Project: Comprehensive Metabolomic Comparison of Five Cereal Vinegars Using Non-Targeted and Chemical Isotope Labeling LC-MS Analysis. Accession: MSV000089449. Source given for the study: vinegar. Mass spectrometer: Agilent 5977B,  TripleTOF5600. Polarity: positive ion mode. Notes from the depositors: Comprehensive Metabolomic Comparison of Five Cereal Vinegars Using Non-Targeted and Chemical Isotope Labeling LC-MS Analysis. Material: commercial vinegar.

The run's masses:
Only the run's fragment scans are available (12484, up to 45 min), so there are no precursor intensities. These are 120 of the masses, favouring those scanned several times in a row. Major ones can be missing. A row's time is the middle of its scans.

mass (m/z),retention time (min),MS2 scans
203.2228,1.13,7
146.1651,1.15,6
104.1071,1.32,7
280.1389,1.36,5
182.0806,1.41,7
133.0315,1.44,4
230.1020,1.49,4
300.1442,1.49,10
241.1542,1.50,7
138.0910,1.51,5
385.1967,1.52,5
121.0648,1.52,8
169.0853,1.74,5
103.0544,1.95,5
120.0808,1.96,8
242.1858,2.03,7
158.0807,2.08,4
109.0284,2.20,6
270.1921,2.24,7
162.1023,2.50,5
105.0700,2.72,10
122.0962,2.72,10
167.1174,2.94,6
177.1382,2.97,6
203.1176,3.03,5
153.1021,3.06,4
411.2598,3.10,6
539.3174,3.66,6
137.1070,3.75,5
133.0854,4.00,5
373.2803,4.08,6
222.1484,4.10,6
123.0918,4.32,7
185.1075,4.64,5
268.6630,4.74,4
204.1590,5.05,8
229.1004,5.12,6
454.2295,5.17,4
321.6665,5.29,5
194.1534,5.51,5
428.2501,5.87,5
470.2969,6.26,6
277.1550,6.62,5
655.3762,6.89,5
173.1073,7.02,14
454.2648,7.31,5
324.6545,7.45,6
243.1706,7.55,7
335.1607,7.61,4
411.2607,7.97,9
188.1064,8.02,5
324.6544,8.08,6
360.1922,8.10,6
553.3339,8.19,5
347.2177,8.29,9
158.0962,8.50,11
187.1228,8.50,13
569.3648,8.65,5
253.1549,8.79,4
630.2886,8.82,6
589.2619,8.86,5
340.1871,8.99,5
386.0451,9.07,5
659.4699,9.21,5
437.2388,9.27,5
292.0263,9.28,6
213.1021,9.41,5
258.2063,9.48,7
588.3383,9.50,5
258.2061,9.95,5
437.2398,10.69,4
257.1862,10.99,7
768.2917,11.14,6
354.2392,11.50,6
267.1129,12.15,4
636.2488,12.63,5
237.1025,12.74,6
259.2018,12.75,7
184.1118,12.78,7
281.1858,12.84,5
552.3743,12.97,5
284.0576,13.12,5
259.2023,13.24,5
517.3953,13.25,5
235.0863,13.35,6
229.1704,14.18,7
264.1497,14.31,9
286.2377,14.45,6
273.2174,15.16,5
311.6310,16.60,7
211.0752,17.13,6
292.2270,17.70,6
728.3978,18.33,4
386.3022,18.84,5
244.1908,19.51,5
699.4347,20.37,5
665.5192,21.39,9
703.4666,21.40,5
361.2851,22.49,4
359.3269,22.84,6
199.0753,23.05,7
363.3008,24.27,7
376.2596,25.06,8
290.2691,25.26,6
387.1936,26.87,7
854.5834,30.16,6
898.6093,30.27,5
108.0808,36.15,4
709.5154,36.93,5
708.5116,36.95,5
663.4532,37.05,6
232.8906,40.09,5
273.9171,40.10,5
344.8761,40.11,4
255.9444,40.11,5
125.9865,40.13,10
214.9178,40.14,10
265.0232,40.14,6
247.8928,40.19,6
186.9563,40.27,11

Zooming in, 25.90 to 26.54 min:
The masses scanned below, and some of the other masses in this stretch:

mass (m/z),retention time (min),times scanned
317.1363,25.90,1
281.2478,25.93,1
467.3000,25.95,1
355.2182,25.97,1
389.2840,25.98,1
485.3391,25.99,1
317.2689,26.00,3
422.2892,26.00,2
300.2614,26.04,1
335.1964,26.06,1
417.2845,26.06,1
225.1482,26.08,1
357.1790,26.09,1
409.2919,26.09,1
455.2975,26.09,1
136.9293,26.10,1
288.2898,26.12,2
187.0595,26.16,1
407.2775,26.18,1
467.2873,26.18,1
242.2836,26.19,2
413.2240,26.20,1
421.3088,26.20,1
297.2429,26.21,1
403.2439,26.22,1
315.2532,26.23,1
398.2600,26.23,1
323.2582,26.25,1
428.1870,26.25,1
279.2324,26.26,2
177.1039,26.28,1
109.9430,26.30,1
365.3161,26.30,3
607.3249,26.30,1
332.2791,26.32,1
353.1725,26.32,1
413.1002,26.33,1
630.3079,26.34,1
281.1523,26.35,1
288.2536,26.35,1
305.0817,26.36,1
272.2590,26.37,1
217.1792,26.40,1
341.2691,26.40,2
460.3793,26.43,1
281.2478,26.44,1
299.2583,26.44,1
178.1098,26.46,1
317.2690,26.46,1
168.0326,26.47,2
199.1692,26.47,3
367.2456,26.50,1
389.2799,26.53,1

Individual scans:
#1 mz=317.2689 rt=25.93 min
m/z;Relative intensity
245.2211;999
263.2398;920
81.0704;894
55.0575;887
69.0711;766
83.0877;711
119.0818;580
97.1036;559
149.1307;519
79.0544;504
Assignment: Composition C18H37O4+; not identified further. A better scan would help confirm this. Much of the strong signal is not assigned to this ion.

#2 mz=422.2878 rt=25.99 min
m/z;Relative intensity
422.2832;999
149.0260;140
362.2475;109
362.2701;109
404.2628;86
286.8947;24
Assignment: Ranked ion formulas (unconfirmed): C24H40NO5+ 0.17. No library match.

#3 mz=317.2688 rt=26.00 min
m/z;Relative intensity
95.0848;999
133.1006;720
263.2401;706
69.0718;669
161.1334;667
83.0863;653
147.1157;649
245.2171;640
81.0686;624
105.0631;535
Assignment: Composition C18H37O4+; not identified further.

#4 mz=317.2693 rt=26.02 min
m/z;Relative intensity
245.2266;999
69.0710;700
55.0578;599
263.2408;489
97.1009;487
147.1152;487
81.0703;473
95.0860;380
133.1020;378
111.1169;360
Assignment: Composition C18H37O4+; not identified further.

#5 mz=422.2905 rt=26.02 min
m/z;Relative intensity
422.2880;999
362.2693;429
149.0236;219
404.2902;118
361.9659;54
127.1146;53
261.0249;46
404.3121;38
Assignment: Tentative composition C24H40NO5+.
Peak assignments: 149.0236 = C8H5O3+; 362.2693 = C22H36NO3+ (loss of C2H4O2); 422.2880 = C24H40NO5+ precursor

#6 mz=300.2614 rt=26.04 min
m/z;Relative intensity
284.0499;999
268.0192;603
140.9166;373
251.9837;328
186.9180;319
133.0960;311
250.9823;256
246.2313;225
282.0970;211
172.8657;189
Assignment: Mass differences fit 3 H2O to 246.2313. Low-mass fragments fit 133.0960 C5H13N2O2+. No confident formula. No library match.

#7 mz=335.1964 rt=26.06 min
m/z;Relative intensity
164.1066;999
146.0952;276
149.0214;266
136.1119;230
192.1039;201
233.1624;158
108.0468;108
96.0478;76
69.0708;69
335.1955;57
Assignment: Low-mass fragments fit 136.1119 C9H14N+, 69.0708 C5H9+. No confident formula. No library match.

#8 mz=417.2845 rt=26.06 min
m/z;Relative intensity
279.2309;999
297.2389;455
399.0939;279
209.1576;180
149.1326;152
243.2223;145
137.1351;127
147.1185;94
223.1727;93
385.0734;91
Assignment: Tentative composition C22H41O7+.

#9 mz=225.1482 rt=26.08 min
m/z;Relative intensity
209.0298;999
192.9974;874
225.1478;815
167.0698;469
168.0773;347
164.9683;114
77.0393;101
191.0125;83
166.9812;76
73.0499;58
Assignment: Low-mass fragments fit 77.0393 C6H5+. No confident formula. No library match.

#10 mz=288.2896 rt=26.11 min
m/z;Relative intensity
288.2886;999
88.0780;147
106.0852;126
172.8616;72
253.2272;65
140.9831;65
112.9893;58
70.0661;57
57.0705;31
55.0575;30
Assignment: Composition C17H38NO2+; not identified further.

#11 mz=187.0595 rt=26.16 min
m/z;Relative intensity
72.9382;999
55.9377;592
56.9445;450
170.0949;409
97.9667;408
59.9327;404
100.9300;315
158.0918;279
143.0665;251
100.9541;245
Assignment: No confident formula. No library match.

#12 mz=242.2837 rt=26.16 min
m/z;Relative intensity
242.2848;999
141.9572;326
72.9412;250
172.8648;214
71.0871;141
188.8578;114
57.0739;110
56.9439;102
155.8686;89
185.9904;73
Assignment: Tentative composition C16H36N+. Much of the strong signal is not assigned to this ion.

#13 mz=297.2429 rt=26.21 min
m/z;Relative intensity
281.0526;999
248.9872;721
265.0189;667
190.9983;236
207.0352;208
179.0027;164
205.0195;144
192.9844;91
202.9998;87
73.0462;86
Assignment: Likely siloxane background ion.

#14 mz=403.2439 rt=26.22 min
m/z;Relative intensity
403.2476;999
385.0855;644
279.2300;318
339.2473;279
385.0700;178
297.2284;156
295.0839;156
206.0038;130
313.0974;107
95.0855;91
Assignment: Low-mass fragments fit 95.0855 C7H11+. No confident formula. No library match.

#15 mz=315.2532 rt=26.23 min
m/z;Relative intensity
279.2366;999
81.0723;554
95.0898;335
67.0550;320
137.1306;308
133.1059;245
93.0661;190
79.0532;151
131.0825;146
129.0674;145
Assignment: C18H35O4+; most likely C18H34O4 as [M+H]+. No structure assigned.

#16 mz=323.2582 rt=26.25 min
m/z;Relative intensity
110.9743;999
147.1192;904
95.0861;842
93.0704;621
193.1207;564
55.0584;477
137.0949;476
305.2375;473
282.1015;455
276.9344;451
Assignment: Tentative composition C20H35O3+.

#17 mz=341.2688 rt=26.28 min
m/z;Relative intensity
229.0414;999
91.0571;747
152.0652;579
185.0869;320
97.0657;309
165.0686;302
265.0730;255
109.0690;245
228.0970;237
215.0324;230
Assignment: Tentative composition C20H37O4+. Another ion of the same compound would help confirm this.

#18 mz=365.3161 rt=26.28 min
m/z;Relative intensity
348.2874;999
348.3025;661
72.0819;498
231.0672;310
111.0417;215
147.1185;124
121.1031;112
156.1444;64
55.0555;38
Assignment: Tentative composition C22H41N2O2+.
Peak assignments: 72.0819 = C4H10N+; 348.2874 = C22H38NO2+ (loss of NH3)

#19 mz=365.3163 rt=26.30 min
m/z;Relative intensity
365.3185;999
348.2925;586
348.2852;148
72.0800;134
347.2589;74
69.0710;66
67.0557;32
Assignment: Composition C22H41N2O2+; not identified further. A better scan would help confirm this.
Peak assignments: 69.0710 = C5H9+; 72.0800 = C4H10N+; 348.2925 = C22H38NO2+ (loss of NH3); 365.3185 = C22H41N2O2+ precursor

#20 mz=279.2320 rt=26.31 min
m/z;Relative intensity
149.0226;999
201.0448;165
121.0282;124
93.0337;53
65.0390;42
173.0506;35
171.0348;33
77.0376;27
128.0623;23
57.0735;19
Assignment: Tentative composition C18H31O2+. The call may need more than this one scan. Much of the strong signal is not assigned to this ion.

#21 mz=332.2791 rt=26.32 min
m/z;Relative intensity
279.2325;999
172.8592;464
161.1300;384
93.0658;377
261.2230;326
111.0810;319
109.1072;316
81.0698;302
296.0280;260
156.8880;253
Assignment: Composition C18H38NO4+; not identified further. Much of the strong signal is not assigned to this ion.

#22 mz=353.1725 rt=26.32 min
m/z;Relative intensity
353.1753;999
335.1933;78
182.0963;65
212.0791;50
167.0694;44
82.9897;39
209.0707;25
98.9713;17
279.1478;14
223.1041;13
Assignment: Composition C20H26NaO4+; not identified further. Another ion of the same compound would help confirm this.

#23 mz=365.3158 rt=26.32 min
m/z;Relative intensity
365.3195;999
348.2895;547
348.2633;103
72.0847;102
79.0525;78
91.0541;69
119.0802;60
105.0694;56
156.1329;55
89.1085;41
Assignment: Composition C22H41N2O2+; not identified further.
Peak assignments: 89.1085 = C4H13N2+; 91.0541 = C7H7+; 105.0694 = C8H9+; 348.2895 = C22H38NO2+ (loss of NH3); 365.3195 = C22H41N2O2+ precursor

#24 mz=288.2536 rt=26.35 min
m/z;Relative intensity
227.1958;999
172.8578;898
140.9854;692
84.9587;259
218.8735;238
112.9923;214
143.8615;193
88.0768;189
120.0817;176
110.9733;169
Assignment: Tentative composition C16H34NO3+. Much of the strong signal is not assigned to this ion.

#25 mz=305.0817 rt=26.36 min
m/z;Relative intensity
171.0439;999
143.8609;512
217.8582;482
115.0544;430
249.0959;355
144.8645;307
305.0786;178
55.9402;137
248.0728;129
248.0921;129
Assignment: Low-mass fragments fit 115.0544 C9H7+. No confident formula. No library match.

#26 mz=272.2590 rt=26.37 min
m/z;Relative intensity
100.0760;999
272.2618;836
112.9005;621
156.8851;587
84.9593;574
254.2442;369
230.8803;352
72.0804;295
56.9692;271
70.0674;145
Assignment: Low-mass fragments fit 72.0804 C4H10N+. No confident formula. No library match.

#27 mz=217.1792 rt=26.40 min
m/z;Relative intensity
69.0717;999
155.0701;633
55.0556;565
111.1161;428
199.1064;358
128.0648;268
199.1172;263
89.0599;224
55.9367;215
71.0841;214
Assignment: Tentative composition C12H25O3+. Much of the strong signal is not assigned to this ion.

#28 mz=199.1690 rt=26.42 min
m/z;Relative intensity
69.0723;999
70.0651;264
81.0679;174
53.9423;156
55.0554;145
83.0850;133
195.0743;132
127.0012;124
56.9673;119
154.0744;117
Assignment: Low-mass fragments fit 83.0850 C6H11+, 55.0554 C4H7+. No confident formula. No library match.

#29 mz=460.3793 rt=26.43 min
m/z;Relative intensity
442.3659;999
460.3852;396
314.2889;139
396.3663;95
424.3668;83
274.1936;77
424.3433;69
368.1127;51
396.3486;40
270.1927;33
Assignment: Ranked ion formulas (unconfirmed): C29H50NO3+ 0.93. Top candidate: [M+H]+ of C29H49NO3. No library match.

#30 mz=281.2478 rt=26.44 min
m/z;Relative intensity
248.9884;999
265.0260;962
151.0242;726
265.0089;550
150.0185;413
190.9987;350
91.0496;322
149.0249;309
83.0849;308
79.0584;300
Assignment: Tentative composition C18H33O2+. Another ion of the same compound would help confirm this. Much of the strong signal is not assigned to this ion.

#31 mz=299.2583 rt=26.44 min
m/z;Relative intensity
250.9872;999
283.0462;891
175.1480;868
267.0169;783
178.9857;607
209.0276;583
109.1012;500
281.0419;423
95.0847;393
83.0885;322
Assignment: Tentative composition C18H35O3+. Much of the strong signal is not assigned to this ion.

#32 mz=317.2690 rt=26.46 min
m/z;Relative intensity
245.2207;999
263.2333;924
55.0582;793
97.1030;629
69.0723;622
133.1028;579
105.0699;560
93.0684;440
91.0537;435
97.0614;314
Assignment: Tentative composition C18H37O4+. Another ion of the same compound would help confirm this. Much of the strong signal is not assigned to this ion.

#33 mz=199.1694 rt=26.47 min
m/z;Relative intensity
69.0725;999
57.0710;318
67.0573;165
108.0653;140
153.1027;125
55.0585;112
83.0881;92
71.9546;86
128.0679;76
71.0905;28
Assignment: C12H23O2+; most likely C12H22O2 as [M+H]+. No structure assigned. Much of the strong signal is not assigned to this ion.

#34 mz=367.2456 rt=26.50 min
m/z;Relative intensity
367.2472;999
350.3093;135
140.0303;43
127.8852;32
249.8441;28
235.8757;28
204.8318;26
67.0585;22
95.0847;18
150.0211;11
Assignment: Tentative composition C19H36NaO5+. Another ion of the same compound would help confirm this.

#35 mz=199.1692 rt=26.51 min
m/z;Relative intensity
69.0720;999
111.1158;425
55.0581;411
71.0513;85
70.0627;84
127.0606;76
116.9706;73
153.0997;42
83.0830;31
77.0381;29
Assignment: Composition C12H23O2+; not identified further. A better scan would help confirm this. Much of the strong signal is not assigned to this ion.

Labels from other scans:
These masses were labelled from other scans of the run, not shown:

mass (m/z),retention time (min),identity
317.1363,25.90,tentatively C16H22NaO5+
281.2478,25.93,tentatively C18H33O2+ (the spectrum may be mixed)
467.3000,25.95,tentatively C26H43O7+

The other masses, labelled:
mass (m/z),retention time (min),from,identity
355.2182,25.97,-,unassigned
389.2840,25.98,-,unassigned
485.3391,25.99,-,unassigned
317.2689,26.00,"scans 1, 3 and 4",probably C18H37O4+ (the spectrum may be mixed)
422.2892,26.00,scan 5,tentatively C24H40NO5+
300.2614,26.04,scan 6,unassigned
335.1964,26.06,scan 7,unassigned
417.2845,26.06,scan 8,tentatively C22H41O7+
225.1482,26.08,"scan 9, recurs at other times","unassigned (perhaps background, or a peak's tail)"
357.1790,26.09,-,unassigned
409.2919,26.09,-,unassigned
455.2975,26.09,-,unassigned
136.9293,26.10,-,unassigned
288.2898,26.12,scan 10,probably C17H38NO2+
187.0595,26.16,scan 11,unassigned
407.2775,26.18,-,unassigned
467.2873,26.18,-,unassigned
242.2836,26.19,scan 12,tentatively C16H36N+ (the spectrum may be mixed)
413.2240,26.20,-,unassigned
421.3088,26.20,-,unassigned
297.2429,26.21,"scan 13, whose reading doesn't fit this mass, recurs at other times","unassigned (perhaps background, or a peak's tail)"
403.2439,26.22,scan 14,unassigned
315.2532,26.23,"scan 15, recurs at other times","probably C18H34O4 [M+H]+ (perhaps background, or a peak's tail)"
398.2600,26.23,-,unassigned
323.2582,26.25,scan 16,tentatively C20H35O3+
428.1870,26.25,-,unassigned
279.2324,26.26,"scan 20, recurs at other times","tentatively C18H31O2+ (the spectrum may be mixed) (perhaps background, or a peak's tail)"
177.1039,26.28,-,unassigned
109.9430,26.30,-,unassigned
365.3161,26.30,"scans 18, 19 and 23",tentatively C22H41N2O2+
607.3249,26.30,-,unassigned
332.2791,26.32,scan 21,probably C18H38NO4+ (the spectrum may be mixed)
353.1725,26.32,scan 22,probably C20H26NaO4+
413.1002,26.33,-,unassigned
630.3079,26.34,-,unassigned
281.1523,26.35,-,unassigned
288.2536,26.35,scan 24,tentatively C16H34NO3+ (the spectrum may be mixed)
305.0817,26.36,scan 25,unassigned
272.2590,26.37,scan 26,unassigned
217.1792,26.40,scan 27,tentatively C12H25O3+ (the spectrum may be mixed)
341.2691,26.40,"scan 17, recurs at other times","tentatively C20H37O4+ (perhaps background, or a peak's tail)"
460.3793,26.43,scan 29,unassigned
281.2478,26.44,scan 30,tentatively C18H33O2+ (the spectrum may be mixed)
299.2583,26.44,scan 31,tentatively C18H35O3+ (the spectrum may be mixed)
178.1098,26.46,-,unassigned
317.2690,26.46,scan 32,tentatively C18H37O4+ (the spectrum may be mixed)
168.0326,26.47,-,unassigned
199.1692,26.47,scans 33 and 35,probably C12H22O2 [M+H]+ (the spectrum may be mixed)
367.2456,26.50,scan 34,tentatively C19H36NaO5+
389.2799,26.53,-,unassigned